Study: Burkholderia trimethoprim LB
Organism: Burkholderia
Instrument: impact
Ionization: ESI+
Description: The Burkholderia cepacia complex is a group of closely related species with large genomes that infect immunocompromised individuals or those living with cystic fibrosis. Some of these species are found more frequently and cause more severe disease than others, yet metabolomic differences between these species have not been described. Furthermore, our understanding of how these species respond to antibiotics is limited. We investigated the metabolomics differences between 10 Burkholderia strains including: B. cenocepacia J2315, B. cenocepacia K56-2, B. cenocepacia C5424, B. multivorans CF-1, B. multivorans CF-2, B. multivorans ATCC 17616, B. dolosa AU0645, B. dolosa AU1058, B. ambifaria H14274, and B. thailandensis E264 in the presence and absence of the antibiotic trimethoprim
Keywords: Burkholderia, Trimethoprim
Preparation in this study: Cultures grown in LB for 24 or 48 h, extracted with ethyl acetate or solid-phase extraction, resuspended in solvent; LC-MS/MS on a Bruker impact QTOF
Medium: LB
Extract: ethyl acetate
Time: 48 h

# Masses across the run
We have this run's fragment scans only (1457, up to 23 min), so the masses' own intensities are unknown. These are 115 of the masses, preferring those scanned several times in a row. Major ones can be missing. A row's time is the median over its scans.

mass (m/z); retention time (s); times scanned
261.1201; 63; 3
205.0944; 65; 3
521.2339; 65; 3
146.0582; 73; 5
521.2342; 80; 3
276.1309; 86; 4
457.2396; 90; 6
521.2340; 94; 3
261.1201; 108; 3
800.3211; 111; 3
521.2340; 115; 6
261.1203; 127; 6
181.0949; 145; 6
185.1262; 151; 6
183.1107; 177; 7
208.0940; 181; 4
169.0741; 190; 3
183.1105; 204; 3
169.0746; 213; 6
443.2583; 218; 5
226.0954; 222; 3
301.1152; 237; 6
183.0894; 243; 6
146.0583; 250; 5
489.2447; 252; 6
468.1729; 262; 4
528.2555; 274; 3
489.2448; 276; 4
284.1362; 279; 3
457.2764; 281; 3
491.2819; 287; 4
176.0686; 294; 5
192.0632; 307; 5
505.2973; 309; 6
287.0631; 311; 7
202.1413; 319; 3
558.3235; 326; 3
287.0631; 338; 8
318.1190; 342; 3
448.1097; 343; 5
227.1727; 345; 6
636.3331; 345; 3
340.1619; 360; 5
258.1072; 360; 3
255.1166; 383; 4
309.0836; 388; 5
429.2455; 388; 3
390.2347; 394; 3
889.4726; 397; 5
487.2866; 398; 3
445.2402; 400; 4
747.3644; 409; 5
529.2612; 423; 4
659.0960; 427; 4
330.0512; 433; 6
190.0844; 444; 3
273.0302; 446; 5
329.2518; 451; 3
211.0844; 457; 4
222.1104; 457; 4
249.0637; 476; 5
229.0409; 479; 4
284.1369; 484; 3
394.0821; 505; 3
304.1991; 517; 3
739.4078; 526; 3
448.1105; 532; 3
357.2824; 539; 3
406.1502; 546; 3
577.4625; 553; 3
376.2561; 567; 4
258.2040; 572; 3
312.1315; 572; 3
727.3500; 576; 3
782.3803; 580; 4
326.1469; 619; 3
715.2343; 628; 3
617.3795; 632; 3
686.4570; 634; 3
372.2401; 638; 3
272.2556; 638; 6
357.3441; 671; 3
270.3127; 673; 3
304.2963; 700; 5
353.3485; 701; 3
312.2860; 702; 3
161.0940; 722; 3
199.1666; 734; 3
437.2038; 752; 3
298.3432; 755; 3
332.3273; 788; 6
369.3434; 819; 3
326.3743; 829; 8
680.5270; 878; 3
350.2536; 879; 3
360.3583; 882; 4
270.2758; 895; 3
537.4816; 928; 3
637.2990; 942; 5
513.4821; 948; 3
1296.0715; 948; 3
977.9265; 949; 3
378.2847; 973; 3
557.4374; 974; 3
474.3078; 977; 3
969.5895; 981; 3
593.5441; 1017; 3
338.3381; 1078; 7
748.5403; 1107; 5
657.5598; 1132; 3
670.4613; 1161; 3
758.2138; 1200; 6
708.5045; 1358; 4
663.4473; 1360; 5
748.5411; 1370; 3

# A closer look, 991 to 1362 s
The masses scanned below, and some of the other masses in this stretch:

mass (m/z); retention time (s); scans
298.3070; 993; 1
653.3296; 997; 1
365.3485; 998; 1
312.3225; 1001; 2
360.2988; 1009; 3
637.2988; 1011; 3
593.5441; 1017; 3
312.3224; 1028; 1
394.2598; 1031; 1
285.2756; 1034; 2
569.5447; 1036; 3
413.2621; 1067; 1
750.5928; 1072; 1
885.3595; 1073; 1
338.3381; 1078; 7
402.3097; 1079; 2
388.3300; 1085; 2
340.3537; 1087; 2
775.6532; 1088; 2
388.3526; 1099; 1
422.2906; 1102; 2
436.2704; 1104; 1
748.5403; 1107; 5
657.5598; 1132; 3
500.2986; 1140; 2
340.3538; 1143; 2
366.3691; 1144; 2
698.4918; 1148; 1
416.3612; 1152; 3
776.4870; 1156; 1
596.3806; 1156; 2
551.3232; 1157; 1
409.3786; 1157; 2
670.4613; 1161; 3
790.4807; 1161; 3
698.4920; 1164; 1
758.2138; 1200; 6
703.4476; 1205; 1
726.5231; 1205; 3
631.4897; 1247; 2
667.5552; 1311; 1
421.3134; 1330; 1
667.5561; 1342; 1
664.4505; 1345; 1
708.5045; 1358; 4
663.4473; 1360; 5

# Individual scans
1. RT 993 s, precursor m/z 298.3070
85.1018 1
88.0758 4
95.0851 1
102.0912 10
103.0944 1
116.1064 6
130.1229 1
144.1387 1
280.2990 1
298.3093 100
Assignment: Likely formula C19H39NO ([M+H]+, ion C19H40NO+). Likely class: Fatty Acyls.
Annotated peaks:
298.3093 C19H40NO+ precursor
280.2990 C19H38N+ loss of H2O
144.1387 C8H18NO+ loss of C11H22
130.1229 C7H16NO+ loss of C12H24
116.1064 C6H14NO+ loss of C13H26
102.0912 C5H12NO+ loss of C14H28
95.0851 C7H11+
88.0758 C4H10NO+
85.1018 C6H13+

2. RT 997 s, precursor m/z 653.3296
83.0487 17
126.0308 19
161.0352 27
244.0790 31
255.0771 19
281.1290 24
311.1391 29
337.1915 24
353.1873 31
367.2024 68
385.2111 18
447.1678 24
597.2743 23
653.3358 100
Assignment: Losses from the precursor: C4H8 to 597.2743. No confident formula. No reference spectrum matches.

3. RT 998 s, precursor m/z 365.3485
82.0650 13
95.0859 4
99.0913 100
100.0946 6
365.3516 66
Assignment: Composition C23H45N2O+; not identified further.
Annotated peaks:
365.3516 C23H45N2O+ precursor
99.0913 C5H11N2+
82.0650 C5H8N+

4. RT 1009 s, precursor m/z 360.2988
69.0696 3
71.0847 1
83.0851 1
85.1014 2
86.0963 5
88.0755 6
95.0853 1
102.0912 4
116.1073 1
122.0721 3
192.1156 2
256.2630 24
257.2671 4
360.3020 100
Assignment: Likely formula C21H42ClNO ([M+H]+, ion C21H43ClNO+). Likely class: Fatty Acyls.
Chance of each structure for C21H42ClNO [M+H]+:
CCCCCCCCCCCCCCCC(=O)NCCCCCCl (in silico) 22%
not listed 78%
Annotated peaks:
360.3020 C21H43ClNO+ precursor
256.2630 C16H34NO+ loss of C5H9Cl
192.1156 C9H19ClNO+ loss of C12H24
122.0721 C5H13ClN+
116.1073 C6H14NO+
102.0912 C5H12NO+
95.0853 C7H11+
88.0755 C4H10NO+
86.0963 C5H12N+
85.1014 C6H13+
83.0851 C6H11+
71.0847 C5H11+
69.0696 C5H9+

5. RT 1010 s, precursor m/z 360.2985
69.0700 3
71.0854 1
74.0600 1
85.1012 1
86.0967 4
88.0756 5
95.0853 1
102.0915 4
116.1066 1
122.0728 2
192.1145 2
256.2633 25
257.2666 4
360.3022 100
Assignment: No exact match. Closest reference: amylamine-C16:0, CCCCCCCCCCCCCCCC(=O)NCCCCC ([M+H]+ 326.3417), shifted by +33.9610 (+Cl -H). (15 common, 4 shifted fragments) So [M+H]+ of C21H42ClNO. Most simply a chlorinated form, position undetermined. The formula is firmer than the structure.
Annotated peaks:
360.3022 C21H43ClNO+ precursor
256.2633 C16H34NO+ loss of C5H9Cl
192.1145 C9H19ClNO+ loss of C12H24
122.0728 C5H13ClN+
116.1066 C6H14NO+
102.0915 C5H12NO+
95.0853 C7H11+
88.0756 C4H10NO+
86.0967 C5H12N+
85.1012 C6H13+
74.0600 C3H8NO+
71.0854 C5H11+
69.0700 C5H9+

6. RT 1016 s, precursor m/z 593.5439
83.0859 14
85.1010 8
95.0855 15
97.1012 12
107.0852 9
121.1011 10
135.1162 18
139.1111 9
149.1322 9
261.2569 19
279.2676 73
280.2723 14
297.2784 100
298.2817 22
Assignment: Composition C38H73O4+; not identified further.
Annotated peaks:
297.2784 C19H37O2+
279.2676 C19H35O+
261.2569 C19H33+
149.1322 C11H17+
139.1111 C9H15O+
135.1162 C10H15+
121.1011 C9H13+
107.0852 C8H11+
97.1012 C7H13+
95.0855 C7H11+
85.1010 C6H13+
83.0859 C6H11+

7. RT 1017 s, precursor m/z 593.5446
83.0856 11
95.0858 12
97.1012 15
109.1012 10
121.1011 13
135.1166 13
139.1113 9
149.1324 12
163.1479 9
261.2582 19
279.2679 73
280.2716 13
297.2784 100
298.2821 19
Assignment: Composition C38H73O4+; not identified further.
Annotated peaks:
297.2784 C19H37O2+
279.2679 C19H35O+
261.2582 C19H33+
163.1479 C12H19+
149.1324 C11H17+
139.1113 C9H15O+
135.1166 C10H15+
121.1011 C9H13+
109.1012 C8H13+
97.1012 C7H13+
95.0858 C7H11+
83.0856 C6H11+

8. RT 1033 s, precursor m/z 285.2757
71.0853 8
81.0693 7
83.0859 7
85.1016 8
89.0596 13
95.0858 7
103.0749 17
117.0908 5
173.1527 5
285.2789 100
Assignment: Composition C18H37O2+; not identified further. Likely class: Fatty Acyls.
Annotated peaks:
285.2789 C18H37O2+ precursor
173.1527 C10H21O2+ loss of C8H16
117.0908 C6H13O2+ loss of C12H24
103.0749 C5H11O2+ loss of C13H26
95.0858 C7H11+
85.1016 C6H13+
83.0859 C6H11+
81.0693 C6H9+
71.0853 C5H11+

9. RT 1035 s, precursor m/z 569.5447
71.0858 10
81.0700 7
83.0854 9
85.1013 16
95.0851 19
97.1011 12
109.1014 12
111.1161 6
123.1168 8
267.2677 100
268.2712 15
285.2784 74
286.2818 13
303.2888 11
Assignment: Composition C36H73O4+; not identified further.
Annotated peaks:
303.2888 C18H39O3+
285.2784 C18H37O2+
267.2677 C18H35O+
123.1168 C9H15+
111.1161 C8H15+
109.1014 C8H13+
97.1011 C7H13+
95.0851 C7H11+
85.1013 C6H13+
83.0854 C6H11+
81.0700 C6H9+
71.0858 C5H11+

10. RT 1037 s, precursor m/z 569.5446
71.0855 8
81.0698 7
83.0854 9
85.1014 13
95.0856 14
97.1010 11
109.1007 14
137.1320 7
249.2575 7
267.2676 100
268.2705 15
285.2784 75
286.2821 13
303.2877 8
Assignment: Composition C36H73O4+; not identified further.
Annotated peaks:
303.2877 C18H39O3+
285.2784 C18H37O2+
267.2676 C18H35O+
249.2575 C18H33+
137.1320 C10H17+
109.1007 C8H13+
97.1010 C7H13+
95.0856 C7H11+
85.1014 C6H13+
83.0854 C6H11+
81.0698 C6H9+
71.0855 C5H11+

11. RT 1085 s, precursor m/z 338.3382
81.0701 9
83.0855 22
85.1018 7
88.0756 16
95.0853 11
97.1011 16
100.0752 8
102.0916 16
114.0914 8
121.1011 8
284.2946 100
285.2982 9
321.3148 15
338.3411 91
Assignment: Composition C22H44NO+; not identified further.
Annotated peaks:
338.3411 C22H44NO+ precursor
321.3148 C22H41O+ loss of NH3
284.2946 C18H38NO+ loss of C4H6
121.1011 C9H13+
114.0914 C6H12NO+
102.0916 C5H12NO+
100.0752 C5H10NO+
97.1011 C7H13+
95.0853 C7H11+
88.0756 C4H10NO+
85.1018 C6H13+
83.0855 C6H11+
81.0701 C6H9+

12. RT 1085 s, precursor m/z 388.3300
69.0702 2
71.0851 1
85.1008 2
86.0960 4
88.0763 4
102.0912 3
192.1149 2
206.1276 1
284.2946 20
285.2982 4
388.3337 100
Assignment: Composition C23H47ClNO+; not identified further. Likely class: Fatty Acyls.
Annotated peaks:
388.3337 C23H47ClNO+ precursor
284.2946 C18H38NO+ loss of C5H9Cl
192.1149 C9H19ClNO+ loss of C14H28
102.0912 C5H12NO+
88.0763 C4H10NO+
86.0960 C5H12N+
85.1008 C6H13+
71.0851 C5H11+
69.0702 C5H9+

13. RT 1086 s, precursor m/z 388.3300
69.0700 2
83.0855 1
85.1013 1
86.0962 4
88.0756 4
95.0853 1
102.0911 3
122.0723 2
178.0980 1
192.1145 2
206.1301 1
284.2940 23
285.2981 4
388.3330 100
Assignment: Composition C23H47ClNO+; not identified further. Likely class: Fatty Acyls.
Annotated peaks:
388.3330 C23H47ClNO+ precursor
284.2940 C18H38NO+ loss of C5H9Cl
206.1301 C10H21ClNO+ loss of C13H26
192.1145 C9H19ClNO+ loss of C14H28
122.0723 C5H13ClN+
102.0911 C5H12NO+
95.0853 C7H11+
88.0756 C4H10NO+
86.0962 C5H12N+
85.1013 C6H13+
83.0855 C6H11+
69.0700 C5H9+

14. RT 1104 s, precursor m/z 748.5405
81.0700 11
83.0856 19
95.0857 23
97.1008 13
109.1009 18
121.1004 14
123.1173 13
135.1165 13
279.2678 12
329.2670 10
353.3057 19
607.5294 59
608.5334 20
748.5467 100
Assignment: Likely formula C40H78NO9P ([M+H]+, ion C40H79NO9P+). Likely class: Glycerophospholipids.
Annotated peaks:
748.5467 C40H79NO9P+ precursor
607.5294 C38H71O5+ loss of C2H8NO4P
353.3057 C22H41O3+
329.2670 C19H37O4+
279.2678 C19H35O+
135.1165 C10H15+
123.1173 C9H15+
121.1004 C9H13+
109.1009 C8H13+
97.1008 C7H13+
95.0857 C7H11+
83.0856 C6H11+
81.0700 C6H9+

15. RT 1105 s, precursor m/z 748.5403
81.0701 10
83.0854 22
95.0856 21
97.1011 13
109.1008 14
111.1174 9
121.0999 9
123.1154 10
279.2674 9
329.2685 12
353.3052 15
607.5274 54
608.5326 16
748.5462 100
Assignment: Likely formula C40H78NO9P ([M+H]+, ion C40H79NO9P+). Likely class: Glycerophospholipids.
Annotated peaks:
748.5462 C40H79NO9P+ precursor
607.5274 C38H71O5+ loss of C2H8NO4P
353.3052 C22H41O3+
329.2685 C19H37O4+
279.2674 C19H35O+
111.1174 C8H15+
109.1008 C8H13+
97.1011 C7H13+
95.0856 C7H11+
83.0854 C6H11+
81.0701 C6H9+

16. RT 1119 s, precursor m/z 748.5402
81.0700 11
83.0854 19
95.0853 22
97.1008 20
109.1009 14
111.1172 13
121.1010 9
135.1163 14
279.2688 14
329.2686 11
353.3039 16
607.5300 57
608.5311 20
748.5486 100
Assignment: Likely formula C40H78NO9P ([M+H]+, ion C40H79NO9P+). Likely class: Glycerophospholipids.
Annotated peaks:
748.5486 C40H79NO9P+ precursor
607.5300 C38H71O5+ loss of C2H8NO4P
353.3039 C22H41O3+
329.2686 C19H37O4+
279.2688 C19H35O+
135.1163 C10H15+
121.1010 C9H13+
111.1172 C8H15+
109.1009 C8H13+
97.1008 C7H13+
95.0853 C7H11+
83.0854 C6H11+
81.0700 C6H9+

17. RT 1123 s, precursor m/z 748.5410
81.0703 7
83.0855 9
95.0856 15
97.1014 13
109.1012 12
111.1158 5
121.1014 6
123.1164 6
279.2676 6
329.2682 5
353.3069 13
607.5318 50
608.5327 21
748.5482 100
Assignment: Likely formula C40H78NO9P ([M+H]+, ion C40H79NO9P+). Likely class: Glycerophospholipids.
Annotated peaks:
748.5482 C40H79NO9P+ precursor
607.5318 C38H71O5+ loss of C2H8NO4P
353.3069 C25H39N+•
329.2682 C19H37O4+
279.2676 C19H35O+
123.1164 C9H15+
121.1014 C9H13+
111.1158 C8H15+
109.1012 C8H13+
97.1014 C7H13+
95.0856 C7H11+
83.0855 C6H11+
81.0703 C6H9+

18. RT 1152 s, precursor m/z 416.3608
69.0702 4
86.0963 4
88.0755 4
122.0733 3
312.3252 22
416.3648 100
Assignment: Likely formula C25H50ClNO ([M+H]+, ion C25H51ClNO+). Likely class: Fatty Acyls.
Chance of each structure for C25H50ClNO [M+H]+:
CCCCCCCCCCCCCCCCCCCC(=O)NCCCCCCl (in silico) 21%
not listed 79%
Annotated peaks:
416.3648 C25H51ClNO+ precursor
312.3252 C20H42NO+ loss of C5H9Cl
122.0733 C5H13ClN+
88.0755 C4H10NO+
86.0963 C5H12N+
69.0702 C5H9+

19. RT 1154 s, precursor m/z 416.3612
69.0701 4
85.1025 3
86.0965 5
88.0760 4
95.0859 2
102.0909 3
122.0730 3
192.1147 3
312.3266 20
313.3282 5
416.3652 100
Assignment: Likely formula C25H50ClNO ([M+H]+, ion C25H51ClNO+). Likely class: Fatty Acyls.
Chance of each structure for C25H50ClNO [M+H]+:
CCCCCCCCCCCCCCCCCCCC(=O)NCCCCCCl (in silico) 21%
not listed 79%
Annotated peaks:
416.3652 C25H51ClNO+ precursor
312.3266 C20H42NO+ loss of C5H9Cl
192.1147 C9H19ClNO+
122.0730 C5H13ClN+
102.0909 C5H12NO+
95.0859 C7H11+
88.0760 C4H10NO+
86.0965 C5H12N+
69.0701 C5H9+

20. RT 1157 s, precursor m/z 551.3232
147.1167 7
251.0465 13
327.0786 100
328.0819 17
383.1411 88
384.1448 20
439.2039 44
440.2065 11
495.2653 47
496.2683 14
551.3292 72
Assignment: Composition C34H48O4P+; not identified further. Likely class: Organic phosphoric acids and derivatives.
Annotated peaks:
551.3292 C34H48O4P+ precursor
495.2653 C30H40O4P+ loss of C4H8
439.2039 C26H32O4P+ loss of C8H16
383.1411 C22H24O4P+ loss of C12H24
327.0786 C18H16O4P+
251.0465 C12H12O4P+
147.1167 C11H15+

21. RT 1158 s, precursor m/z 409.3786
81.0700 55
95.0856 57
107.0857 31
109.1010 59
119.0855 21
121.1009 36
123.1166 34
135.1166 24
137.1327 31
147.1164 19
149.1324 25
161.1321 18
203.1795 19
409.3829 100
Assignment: Composition C30H49+; not identified further.
Annotated peaks:
409.3829 C30H49+ precursor
203.1795 C15H23+
161.1321 C12H17+
149.1324 C11H17+
147.1164 C11H15+
137.1327 C10H17+
135.1166 C10H15+
123.1166 C9H15+
121.1009 C9H13+
119.0855 C9H11+
109.1010 C8H13+
107.0857 C8H11+
95.0856 C7H11+
81.0700 C6H9+

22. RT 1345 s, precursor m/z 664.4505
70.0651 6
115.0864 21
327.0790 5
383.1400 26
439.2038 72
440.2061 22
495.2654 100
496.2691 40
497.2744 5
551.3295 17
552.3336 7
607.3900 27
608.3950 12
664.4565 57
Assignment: [M+H]+ of C42H63O4P, probably Tris(2,4-di-tert-butylphenyl)phosphate, CC(C)(C)c1ccc(OP(=O)(Oc2ccc(C(C)(C)C)cc2C(C)(C)C)Oc2ccc(C(C)(C)C)cc2C(C)(C)C)c(C(C)(C)C)c1. Likely class: Organic phosphoric acids and derivatives. What was isolated is the M+1 isotope of that ion.

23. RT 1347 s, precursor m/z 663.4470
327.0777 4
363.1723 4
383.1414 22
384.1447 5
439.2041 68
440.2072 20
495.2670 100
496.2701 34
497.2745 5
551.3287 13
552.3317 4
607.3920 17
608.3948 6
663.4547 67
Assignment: [M+H]+ of C42H63O4P, probably Tris(2,4-di-tert-butylphenyl)phosphate, CC(C)(C)c1ccc(OP(=O)(Oc2ccc(C(C)(C)C)cc2C(C)(C)C)Oc2ccc(C(C)(C)C)cc2C(C)(C)C)c(C(C)(C)C)c1. Likely class: Organic phosphoric acids and derivatives.
Chance of each structure for C42H63O4P [M+H]+:
Tris(2,4-di-tert-butylphenyl)phosphate, CC(C)(C)c1ccc(OP(=O)(Oc2ccc(C(C)(C)C)cc2C(C)(C)C)Oc2ccc(C(C)(C)C)cc2C(C)(C)C)c(C(C)(C)C)c1 84%
not listed 16%
Annotated peaks:
663.4547 C42H64O4P+ precursor
607.3920 C38H56O4P+ loss of C4H8
551.3287 C34H48O4P+ loss of C8H16
495.2670 C30H40O4P+ loss of C12H24
439.2041 C26H32O4P+
383.1414 C22H24O4P+
327.0777 C18H16O4P+

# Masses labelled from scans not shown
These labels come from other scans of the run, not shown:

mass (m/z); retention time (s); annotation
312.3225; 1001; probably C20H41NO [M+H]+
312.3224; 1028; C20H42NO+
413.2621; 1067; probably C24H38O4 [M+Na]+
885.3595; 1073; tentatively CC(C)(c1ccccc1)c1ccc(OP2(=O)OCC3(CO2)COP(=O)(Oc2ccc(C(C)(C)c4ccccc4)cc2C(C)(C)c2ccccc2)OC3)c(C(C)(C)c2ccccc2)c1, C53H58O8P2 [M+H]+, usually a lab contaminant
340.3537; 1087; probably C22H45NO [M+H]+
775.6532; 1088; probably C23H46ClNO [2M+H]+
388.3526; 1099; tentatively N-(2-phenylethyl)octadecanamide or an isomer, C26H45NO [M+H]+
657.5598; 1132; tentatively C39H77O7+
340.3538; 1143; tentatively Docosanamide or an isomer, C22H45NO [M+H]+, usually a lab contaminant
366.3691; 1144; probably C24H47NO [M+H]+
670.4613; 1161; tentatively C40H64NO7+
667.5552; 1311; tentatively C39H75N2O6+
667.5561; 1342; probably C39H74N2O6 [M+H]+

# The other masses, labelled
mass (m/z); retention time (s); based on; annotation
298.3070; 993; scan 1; probably C19H39NO [M+H]+
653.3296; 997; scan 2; unassigned
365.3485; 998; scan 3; C23H45N2O+
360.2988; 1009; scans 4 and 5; probably C21H42ClNO [M+H]+
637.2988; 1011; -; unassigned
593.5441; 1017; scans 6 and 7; C38H73O4+
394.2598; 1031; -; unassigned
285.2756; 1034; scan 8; C18H37O2+
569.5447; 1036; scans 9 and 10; C36H73O4+
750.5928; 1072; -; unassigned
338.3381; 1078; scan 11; C22H44NO+
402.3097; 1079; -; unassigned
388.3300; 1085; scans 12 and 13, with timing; probably [M+H]+ of the molecule that gives 775.6532 (C23H46ClNO)
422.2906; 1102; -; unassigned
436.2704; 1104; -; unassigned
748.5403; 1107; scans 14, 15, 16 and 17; probably C40H78NO9P [M+H]+
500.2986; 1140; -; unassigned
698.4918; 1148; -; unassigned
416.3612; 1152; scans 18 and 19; probably C25H50ClNO [M+H]+
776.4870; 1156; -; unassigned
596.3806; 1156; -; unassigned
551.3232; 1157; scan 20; C34H48O4P+
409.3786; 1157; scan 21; C30H49+
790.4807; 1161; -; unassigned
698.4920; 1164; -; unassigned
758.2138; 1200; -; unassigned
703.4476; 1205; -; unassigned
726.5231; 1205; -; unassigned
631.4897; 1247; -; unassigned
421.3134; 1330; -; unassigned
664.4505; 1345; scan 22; perhaps an isotope peak of C42H64O4P+
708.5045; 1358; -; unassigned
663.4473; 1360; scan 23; likely Tris(2,4-di-tert-butylphenyl)phosphate, C42H63O4P [M+H]+, usually a lab contaminant

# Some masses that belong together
- At 1088 s, 2 masses probably come from one molecule, C23H46ClNO: 775.6532 [2M+H]+ and 388.3300 [M+H]+.